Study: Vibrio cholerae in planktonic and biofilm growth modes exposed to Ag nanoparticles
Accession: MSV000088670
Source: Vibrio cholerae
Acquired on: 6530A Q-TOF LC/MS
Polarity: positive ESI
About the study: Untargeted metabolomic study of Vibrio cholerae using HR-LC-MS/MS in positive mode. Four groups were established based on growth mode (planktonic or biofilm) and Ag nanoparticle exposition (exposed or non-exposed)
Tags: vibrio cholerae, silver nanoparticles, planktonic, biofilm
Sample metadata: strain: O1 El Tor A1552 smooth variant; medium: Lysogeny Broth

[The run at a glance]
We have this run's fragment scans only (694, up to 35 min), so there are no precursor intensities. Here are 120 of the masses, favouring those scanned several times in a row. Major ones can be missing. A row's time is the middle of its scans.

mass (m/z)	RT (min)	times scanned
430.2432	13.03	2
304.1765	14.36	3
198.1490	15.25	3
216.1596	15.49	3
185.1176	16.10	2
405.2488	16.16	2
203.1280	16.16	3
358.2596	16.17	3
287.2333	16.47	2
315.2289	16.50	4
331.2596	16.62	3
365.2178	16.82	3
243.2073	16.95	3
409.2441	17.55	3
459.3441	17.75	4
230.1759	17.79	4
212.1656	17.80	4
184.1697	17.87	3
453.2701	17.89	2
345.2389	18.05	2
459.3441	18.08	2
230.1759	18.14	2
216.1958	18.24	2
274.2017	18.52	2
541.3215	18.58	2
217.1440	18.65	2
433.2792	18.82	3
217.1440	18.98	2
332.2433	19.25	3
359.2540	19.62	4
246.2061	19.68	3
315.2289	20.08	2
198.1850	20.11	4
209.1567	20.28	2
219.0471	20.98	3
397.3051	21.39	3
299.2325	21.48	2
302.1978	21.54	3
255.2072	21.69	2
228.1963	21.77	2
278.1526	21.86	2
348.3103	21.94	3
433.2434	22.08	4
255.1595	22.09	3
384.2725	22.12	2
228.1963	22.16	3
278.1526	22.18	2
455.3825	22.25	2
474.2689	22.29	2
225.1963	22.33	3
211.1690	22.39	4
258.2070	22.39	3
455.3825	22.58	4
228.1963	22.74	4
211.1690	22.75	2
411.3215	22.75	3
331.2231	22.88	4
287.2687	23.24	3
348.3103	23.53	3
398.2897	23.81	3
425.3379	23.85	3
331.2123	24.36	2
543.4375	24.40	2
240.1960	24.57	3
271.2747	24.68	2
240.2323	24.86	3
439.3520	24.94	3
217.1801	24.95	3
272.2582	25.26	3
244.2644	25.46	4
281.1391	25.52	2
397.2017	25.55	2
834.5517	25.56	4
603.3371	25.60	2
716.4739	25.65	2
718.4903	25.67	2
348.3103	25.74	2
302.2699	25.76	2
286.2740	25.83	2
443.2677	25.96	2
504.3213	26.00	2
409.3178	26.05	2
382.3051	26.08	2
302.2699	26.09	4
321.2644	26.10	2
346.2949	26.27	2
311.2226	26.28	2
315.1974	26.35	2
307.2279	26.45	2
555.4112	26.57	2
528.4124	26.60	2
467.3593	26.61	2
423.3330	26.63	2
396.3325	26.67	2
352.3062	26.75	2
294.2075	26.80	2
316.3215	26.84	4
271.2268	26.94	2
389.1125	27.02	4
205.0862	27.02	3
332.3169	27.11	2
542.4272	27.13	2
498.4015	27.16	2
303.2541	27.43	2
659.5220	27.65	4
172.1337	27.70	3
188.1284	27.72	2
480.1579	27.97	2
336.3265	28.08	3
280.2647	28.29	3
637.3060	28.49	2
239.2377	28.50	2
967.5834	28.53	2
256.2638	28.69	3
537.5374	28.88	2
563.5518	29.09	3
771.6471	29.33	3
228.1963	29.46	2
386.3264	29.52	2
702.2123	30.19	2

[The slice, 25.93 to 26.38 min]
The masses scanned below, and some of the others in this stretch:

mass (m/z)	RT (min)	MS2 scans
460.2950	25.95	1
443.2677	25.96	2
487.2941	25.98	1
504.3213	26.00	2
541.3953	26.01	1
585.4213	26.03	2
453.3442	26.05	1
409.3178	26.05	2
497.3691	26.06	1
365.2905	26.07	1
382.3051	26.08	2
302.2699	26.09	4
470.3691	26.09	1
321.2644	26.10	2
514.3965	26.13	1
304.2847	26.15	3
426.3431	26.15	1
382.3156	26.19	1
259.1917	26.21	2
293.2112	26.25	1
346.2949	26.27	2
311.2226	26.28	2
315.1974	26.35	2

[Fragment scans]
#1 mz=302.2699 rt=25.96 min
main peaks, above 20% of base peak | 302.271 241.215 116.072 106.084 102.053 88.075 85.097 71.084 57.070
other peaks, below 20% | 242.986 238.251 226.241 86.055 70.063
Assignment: Likely formula C17H35NO3 ([M+H]+, ion C17H36NO3+). Confidence 0.94. Class: Fatty Acyls.
Fragment ions:
- m/z 241.215 C15H29O2+ loss of C2H7NO
- m/z 238.251 C16H32N+ loss of CH2O2 + H2O
- m/z 116.072 C5H10NO2+
- m/z 106.084 C4H12NO2+
- m/z 102.053 C4H8NO2+
- m/z 88.075 C4H10NO+
- m/z 71.084 C5H11+
- m/z 70.063 C4H8N+
- m/z 57.070 C4H9+
Chance of each structure for C17H35NO3 [M+H]+:
- N,N-bis(2-hydroxyethyl)tridecanamide, CCCCCCCCCCCCC(=O)N(CCO)CCO: 16%
- other: 84%

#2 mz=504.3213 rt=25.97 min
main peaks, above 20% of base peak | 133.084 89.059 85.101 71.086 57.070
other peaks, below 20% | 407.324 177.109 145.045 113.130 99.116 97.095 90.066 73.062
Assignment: [M+NH4]+ of C22H46O9S; a weak lead is C12-alkyl-5-ethoxy-sulfate, CCCCCCCCCCCCOCCOCCOCCOCCOCCOS(=O)(=O)O or something close to it. Confidence 0.66.
Fragment ions:
- m/z 177.109 C8H17O4+
- m/z 133.084 C6H13O3+
- m/z 99.116 C7H15+
- m/z 89.059 C4H9O2+
- m/z 85.101 C6H13+
- m/z 71.086 C5H11+
- m/z 57.070 C4H9+

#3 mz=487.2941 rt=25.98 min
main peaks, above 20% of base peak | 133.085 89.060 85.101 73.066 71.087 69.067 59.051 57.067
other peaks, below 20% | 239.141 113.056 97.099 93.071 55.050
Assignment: Tentative composition C22H47O9S+. Another ion of the same compound would help confirm this. Confidence 0.85.
Fragment ions:
- m/z 239.141 C17H19O+
- m/z 133.085 C6H13O3+
- m/z 89.060 C4H9O2+
- m/z 85.101 C6H13+
- m/z 71.087 C5H11+

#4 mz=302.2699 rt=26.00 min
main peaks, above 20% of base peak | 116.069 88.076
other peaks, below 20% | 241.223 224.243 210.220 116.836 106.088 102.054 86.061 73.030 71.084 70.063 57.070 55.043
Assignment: Likely CCCCCCCCCCCCCNC(C(=O)O)C(C)O or a close isomer (C17H35NO3, [M+H]+). Confidence 0.79.
Fragment ions:
- m/z 116.069 C5H10NO2+
- m/z 102.054 C4H8NO2+
- m/z 88.076 C4H10NO+
- m/z 86.061 C4H8NO+
- m/z 57.070 C4H9+

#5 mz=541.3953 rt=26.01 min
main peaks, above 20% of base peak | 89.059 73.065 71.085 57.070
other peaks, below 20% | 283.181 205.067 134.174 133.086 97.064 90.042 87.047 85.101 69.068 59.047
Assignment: [M+H]+ of C27H56O10; a weak lead is CCCCCCCCCOCCOCCOCCOCCOCCOCCOCCOCCOCCO or something close to it. Confidence 0.52. Class: Organooxygen compounds.
Fragment ions:
- m/z 133.086 C6H13O3+
- m/z 97.064 C6H9O+
- m/z 89.059 C4H9O2+
- m/z 85.101 C6H13+
- m/z 73.065 C4H9O+
- m/z 71.085 C5H11+
- m/z 69.068 C5H9+
- m/z 57.070 C4H9+
Chance of each structure for C27H56O10 [M+H]+:
- CCCCCCCCCOCCOCCOCCOCCOCCOCCOCCOCCOCCO: 41%
- other: 59%

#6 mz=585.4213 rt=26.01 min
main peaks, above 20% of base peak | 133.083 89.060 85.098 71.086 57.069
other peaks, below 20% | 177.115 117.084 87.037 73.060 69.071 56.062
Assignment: Ion formula C29H61O11+; adduct and structure open. Confidence 0.99. Class: Organooxygen compounds.
Fragment ions:
- m/z 89.060 C4H9O2+
- m/z 71.086 C5H11+
- m/z 69.071 C5H9+
- m/z 57.069 C4H9+

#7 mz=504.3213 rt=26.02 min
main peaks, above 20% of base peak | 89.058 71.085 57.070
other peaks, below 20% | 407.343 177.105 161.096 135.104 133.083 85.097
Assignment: [M+NH4]+ of C22H46O9S; a weak lead is C12-alkyl-5-ethoxy-sulfate, CCCCCCCCCCCCOCCOCCOCCOCCOCCOS(=O)(=O)O or something close to it. A better scan would help confirm this. Confidence 0.61.
Fragment ions:
- m/z 161.096 C11H13O+
- m/z 89.058 C4H9O2+
- m/z 71.085 C5H11+
- m/z 57.070 C4H9+

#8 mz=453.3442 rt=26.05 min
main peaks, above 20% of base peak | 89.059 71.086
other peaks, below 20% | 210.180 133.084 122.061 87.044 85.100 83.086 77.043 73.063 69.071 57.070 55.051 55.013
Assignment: Tentatively CCCCCCCCCOCCOCCOCCOCCOCCOCCOCCO (C23H48O8, [M+H]+). Confidence 0.52. Class: Organooxygen compounds.
Fragment ions:
- m/z 133.084 C6H13O3+
- m/z 89.059 C4H9O2+
- m/z 87.044 C4H7O2+
- m/z 85.100 C6H13+
- m/z 83.086 C6H11+
- m/z 73.063 C4H9O+
- m/z 71.086 C5H11+
- m/z 69.071 C5H9+
- m/z 57.070 C4H9+
Chance of each structure for C23H48O8 [M+H]+:
- CCCCCCCCCOCCOCCOCCOCCOCCOCCOCCO: 52%
- CC(C)CCCCCCOCCOCCOCCOCCOCCOCCOCCO (in silico): 3%
- other: 45%

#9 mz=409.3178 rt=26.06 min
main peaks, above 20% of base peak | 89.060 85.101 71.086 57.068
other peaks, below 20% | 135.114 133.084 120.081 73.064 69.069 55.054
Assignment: Likely formula C21H44O7 ([M+H]+, ion C21H45O7+). Confidence 0.97. Class: Organooxygen compounds.
Fragment ions:
- m/z 133.084 C6H13O3+
- m/z 89.060 C4H9O2+
- m/z 85.101 C6H13+
- m/z 73.064 C4H9O+
- m/z 71.086 C5H11+
- m/z 69.069 C5H9+
- m/z 57.068 C4H9+
- m/z 55.054 C4H7+

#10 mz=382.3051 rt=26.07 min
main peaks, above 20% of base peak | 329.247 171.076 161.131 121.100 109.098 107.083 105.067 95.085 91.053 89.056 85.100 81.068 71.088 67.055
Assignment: Low-mass fragments fit 85.100 C6H13+, 67.055 C5H7+.

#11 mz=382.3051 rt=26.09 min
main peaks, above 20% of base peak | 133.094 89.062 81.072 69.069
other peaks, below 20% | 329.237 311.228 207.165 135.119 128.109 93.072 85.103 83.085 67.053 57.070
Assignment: Low-mass fragments fit 83.085 C6H11+, 69.069 C5H9+, 57.070 C4H9+.

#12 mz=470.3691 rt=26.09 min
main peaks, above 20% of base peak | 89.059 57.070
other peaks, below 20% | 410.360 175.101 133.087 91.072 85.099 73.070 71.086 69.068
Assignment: Elutes with scan 8, and the two masses fit one molecule, C23H48O8, as [M+H]+ there and [M+NH4]+ here. [M+NH4]+ of C23H48O8; a weak lead is CCCCCCCCCOCCOCCOCCOCCOCCOCCOCCO or something close to it. Confidence 0.52. Class: Organooxygen compounds.
Fragment ions:
- m/z 133.087 C6H13O3+
- m/z 89.059 C4H9O2+
- m/z 71.086 C5H11+
- m/z 69.068 C5H9+
- m/z 57.070 C4H9+
Chance of each structure for C23H48O8 [M+NH4]+:
- CCCCCCCCCOCCOCCOCCOCCOCCOCCOCCO: 41%
- CCC(C)CCCCCOCCOCCOCCOCCOCCOCCOCCO (in silico): 3%
- CC(C)CCCCCCOCCOCCOCCOCCOCCOCCOCCO (in silico): 3%
- other: 53%

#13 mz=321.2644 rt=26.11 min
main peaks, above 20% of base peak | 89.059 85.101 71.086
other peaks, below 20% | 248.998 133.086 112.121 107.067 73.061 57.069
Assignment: Likely formula C17H36O5 ([M+H]+, ion C17H37O5+). Confidence 0.97. Class: Organooxygen compounds.
Fragment ions:
- m/z 85.101 C6H13+
- m/z 71.086 C5H11+

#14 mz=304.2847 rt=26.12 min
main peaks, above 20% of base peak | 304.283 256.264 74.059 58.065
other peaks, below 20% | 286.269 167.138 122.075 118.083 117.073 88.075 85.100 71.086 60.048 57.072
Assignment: Ion formula C17H38NO3+; adduct and structure open. Confidence 0.98. Class: Organonitrogen compounds.
Fragment ions:
- m/z 304.283 C17H38NO3+ (precursor)
- m/z 256.264 C16H34NO+ loss of CH4O2
- m/z 88.075 C4H10NO+
- m/z 85.100 C6H13+
- m/z 74.059 C3H8NO+
- m/z 71.086 C5H11+
- m/z 58.065 C3H8N+
Chance of each structure for C17H37NO3 [M+H]+:
- N,N-bis(2-hydroxyethyl)tridecan-1-amine oxide, CCCCCCCCCCCCC[N+]([O-])(CCO)CCO: 51%
- other: 49%

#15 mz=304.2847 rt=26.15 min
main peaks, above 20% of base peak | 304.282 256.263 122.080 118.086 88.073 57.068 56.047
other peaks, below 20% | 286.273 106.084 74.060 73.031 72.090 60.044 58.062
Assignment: [M+H]+ of C17H37NO3; a weak lead is N,N-bis(2-hydroxyethyl)tridecan-1-amine oxide, CCCCCCCCCCCCC[N+]([O-])(CCO)CCO or something close to it. Confidence 0.50. Class: Organonitrogen compounds. A better scan would help confirm this.
Fragment ions:
- m/z 304.282 C17H38NO3+ (precursor)
- m/z 286.273 C17H36NO2+ loss of H2O
- m/z 256.263 C16H34NO+ loss of CH4O2
- m/z 122.080 C4H12NO3+
- m/z 118.086 C5H12NO2+
- m/z 74.060 C3H8NO+
- m/z 60.044 C2H6NO+
- m/z 57.068 C4H9+

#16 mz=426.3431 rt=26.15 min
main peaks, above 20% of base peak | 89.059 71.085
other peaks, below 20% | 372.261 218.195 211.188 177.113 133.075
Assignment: Low-mass fragments fit 89.059 C4H9O2+, 71.085 C5H11+. Commonly read as 89.059 (polyethylene glycol unit), though other structures fit.

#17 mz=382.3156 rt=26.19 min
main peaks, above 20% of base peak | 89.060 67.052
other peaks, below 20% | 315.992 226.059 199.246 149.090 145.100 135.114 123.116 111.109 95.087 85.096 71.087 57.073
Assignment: Low-mass fragments fit 149.090 C5H13N2O3+, 89.060 C4H9O2+. Commonly read as 89.060 (polyethylene glycol unit), though other structures fit.

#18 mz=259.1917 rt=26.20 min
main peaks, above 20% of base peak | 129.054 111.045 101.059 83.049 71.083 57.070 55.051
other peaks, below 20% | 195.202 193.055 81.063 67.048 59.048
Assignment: Likely Mono(2-ethylhexyl) adipate, CCCCC(CC)COC(=O)CCCCC(=O)O or a close isomer (C14H26O4, [M+H]+). Confidence 0.80. Class: Fatty Acyls.
Fragment ions:
- m/z 129.054 C6H9O3+
- m/z 111.045 C6H7O2+
- m/z 101.059 C5H9O2+
- m/z 83.049 C5H7O+
- m/z 59.048 C3H7O+
- m/z 57.070 C4H9+
Chance of each structure for C14H26O4 [M+H]+:
- Mono(2-ethylhexyl) adipate, CCCCC(CC)COC(=O)CCCCC(=O)O: 39%
- Diisobutyl adipate, CC(C)COC(=O)CCCCC(=O)OCC(C)C: 4%
- other: 57%

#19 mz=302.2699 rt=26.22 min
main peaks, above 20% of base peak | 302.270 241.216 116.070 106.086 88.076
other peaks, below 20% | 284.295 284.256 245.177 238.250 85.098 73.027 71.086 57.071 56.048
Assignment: Likely formula C17H35NO3 ([M+H]+, ion C17H36NO3+). Confidence 0.93. Class: Fatty Acyls.
Fragment ions:
- m/z 302.270 C17H36NO3+ (precursor)
- m/z 284.256 C17H34NO2+ loss of H2O
- m/z 241.216 C15H29O2+ loss of C2H7NO
- m/z 238.250 C16H32N+ loss of CH2O2 + H2O
- m/z 116.070 C5H10NO2+
- m/z 106.086 C4H12NO2+
- m/z 88.076 C4H10NO+
- m/z 73.027 C3H5O2+
- m/z 71.086 C5H11+
- m/z 57.071 C4H9+
- m/z 56.048 C3H6N+
Chance of each structure for C17H35NO3 [M+H]+:
- N,N-bis(2-hydroxyethyl)tridecanamide, CCCCCCCCCCCCC(=O)N(CCO)CCO: 48%
- 2-(2-hydroxyethylamino)ethyl tridecanoate, CCCCCCCCCCCCC(=O)OCCNCCO: 6%
- other: 46%

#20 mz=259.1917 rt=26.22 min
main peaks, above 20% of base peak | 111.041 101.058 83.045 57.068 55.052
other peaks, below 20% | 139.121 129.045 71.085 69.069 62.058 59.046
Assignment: Ion formula C14H27O4+; adduct and structure open. A better scan would help confirm this. Much of the strong signal is not assigned to this ion.

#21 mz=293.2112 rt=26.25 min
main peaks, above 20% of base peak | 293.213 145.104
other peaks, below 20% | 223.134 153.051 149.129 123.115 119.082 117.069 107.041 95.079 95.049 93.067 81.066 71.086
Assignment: Ion formula C18H29O3+; adduct and structure open. Another ion of the same compound would help confirm this.

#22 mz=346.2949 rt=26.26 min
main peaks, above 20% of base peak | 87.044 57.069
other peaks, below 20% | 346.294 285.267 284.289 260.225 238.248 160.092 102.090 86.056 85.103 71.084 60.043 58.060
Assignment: Tentative composition C19H40NO4+. Confidence 0.79.
Fragment ions:
- m/z 346.294 C19H40NO4+ (precursor)
- m/z 102.090 C5H12NO+
- m/z 87.044 C4H7O2+
- m/z 71.084 C5H11+
- m/z 60.043 C2H6NO+
- m/z 57.069 C4H9+

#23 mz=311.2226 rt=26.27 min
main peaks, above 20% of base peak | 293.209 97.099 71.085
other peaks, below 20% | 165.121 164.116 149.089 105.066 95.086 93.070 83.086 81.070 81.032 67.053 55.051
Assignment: Ion formula C18H31O4+; adduct and structure open. Confidence 0.98.
Fragment ions:
- m/z 293.209 C18H29O3+ loss of H2O
- m/z 97.099 C7H13+
- m/z 95.086 C7H11+
- m/z 93.070 C7H9+
- m/z 83.086 C6H11+
- m/z 81.070 C6H9+
- m/z 81.032 C5H5O+
- m/z 71.085 C5H11+
- m/z 67.053 C5H7+

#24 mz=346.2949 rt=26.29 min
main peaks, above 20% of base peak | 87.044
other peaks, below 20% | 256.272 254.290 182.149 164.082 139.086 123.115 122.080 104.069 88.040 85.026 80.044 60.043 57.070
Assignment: Tentative composition C19H40NO4+. Confidence 0.61.
Fragment ions:
- m/z 123.115 C9H15+
- m/z 122.080 C4H12NO3+
- m/z 104.069 C4H10NO2+
- m/z 88.040 C3H6NO2+
- m/z 87.044 C4H7O2+
- m/z 60.043 C2H6NO+
- m/z 57.070 C4H9+

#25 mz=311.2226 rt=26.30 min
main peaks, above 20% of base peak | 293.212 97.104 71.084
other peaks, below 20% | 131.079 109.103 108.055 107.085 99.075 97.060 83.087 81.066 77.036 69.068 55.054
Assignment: Likely formula C18H30O4 ([M+H]+, ion C18H31O4+). Confidence 0.75.
Fragment ions:
- m/z 293.212 C18H29O3+ loss of H2O
- m/z 107.085 C8H11+
- m/z 83.087 C6H11+
- m/z 71.084 C5H11+
- m/z 55.054 C4H7+

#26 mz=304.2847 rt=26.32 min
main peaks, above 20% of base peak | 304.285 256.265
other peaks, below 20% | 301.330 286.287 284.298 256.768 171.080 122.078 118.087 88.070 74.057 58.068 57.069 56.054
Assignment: [M+H]+ of C17H37NO3; a weak lead is N,N-bis(2-hydroxyethyl)tridecan-1-amine oxide, CCCCCCCCCCCCC[N+]([O-])(CCO)CCO or something close to it. A better scan would help confirm this. Confidence 0.59.
Fragment ions:
- m/z 304.285 C17H38NO3+ (precursor)
- m/z 256.265 C16H34NO+ loss of CH4O2
- m/z 118.087 C5H12NO2+
- m/z 57.069 C4H9+

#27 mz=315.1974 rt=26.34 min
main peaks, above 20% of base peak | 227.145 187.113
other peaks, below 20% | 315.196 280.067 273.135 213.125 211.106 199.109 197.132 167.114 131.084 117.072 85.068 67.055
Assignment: Likely formula C20H26O3 ([M+H]+, ion C20H27O3+). Confidence 0.89.
Fragment ions:
- m/z 315.196 C20H27O3+ (precursor)
- m/z 213.125 C15H17O+
- m/z 199.109 C14H15O+
- m/z 197.132 C15H17+
- m/z 187.113 C13H15O+
- m/z 131.084 C10H11+
- m/z 67.055 C5H7+
Chance of each structure for C20H26O3 [M+H]+:
- CC(C)c1ccc2c(c1)C(=O)CC1C(C)(C(=O)O)CCCC21C: 43%
- other: 57%

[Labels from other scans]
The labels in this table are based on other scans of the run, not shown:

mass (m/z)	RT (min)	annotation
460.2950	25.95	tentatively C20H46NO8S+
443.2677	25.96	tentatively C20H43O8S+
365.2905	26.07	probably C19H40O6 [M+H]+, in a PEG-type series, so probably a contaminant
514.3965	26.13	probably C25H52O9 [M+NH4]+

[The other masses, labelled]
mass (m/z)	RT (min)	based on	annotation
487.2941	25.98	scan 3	tentatively C22H47O9S+
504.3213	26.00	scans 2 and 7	tentatively C12-alkyl-5-ethoxy-sulfate or an isomer, C22H46O9S [M+NH4]+, usually a lab contaminant
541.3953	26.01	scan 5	tentatively CCCCCCCCCOCCOCCOCCOCCOCCOCCOCCOCCOCCO or an isomer, C27H56O10 [M+H]+, usually a lab contaminant
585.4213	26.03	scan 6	C29H61O11+, in a PEG-type series, so probably a contaminant
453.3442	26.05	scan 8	tentatively CCCCCCCCCOCCOCCOCCOCCOCCOCCOCCO, C23H48O8 [M+H]+, usually a lab contaminant
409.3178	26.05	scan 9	probably C21H44O7 [M+H]+, in a PEG-type series, so probably a contaminant
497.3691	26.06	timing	probably [M+H]+ of the molecule that gives 514.3965 (C25H52O9)
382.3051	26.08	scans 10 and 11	unknown
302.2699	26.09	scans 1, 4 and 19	likely CCCCCCCCCCCCCNC(C(=O)O)C(C)O or an isomer, C17H35NO3 [M+H]+
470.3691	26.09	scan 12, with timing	probably [M+NH4]+ of the molecule that gives 453.3442 (tentatively CCCCCCCCCOCCOCCOCCOCCOCCOCCOCCO), usually a lab contaminant
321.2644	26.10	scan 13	probably C17H36O5 [M+H]+, in a PEG-type series, so probably a contaminant
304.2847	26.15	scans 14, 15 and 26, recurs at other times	tentatively N,N-bis(2-hydroxyethyl)tridecan-1-amine oxide or an isomer, C17H37NO3 [M+H]+, usually a lab contaminant (perhaps background, or a peak's tail)
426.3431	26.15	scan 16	unknown
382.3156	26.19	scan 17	unknown
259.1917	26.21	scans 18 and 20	likely Mono(2-ethylhexyl) adipate or an isomer, C14H26O4 [M+H]+, usually a lab contaminant
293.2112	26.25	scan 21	probably C18H29O3+
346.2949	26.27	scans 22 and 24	tentatively C19H40NO4+
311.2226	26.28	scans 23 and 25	probably C18H30O4 [M+H]+
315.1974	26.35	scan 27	probably C20H26O3 [M+H]+

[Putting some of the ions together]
- At 26.05 min, 2 masses probably come from one molecule, tentatively CCCCCCCCCOCCOCCOCCOCCOCCOCCOCCO (C23H48O8), usually a lab contaminant: 453.3442 [M+H]+ and 470.3691 [M+NH4]+.
- At 26.13 min, 2 masses probably come from one molecule, C25H52O9: 514.3965 [M+NH4]+ and 497.3691 [M+H]+.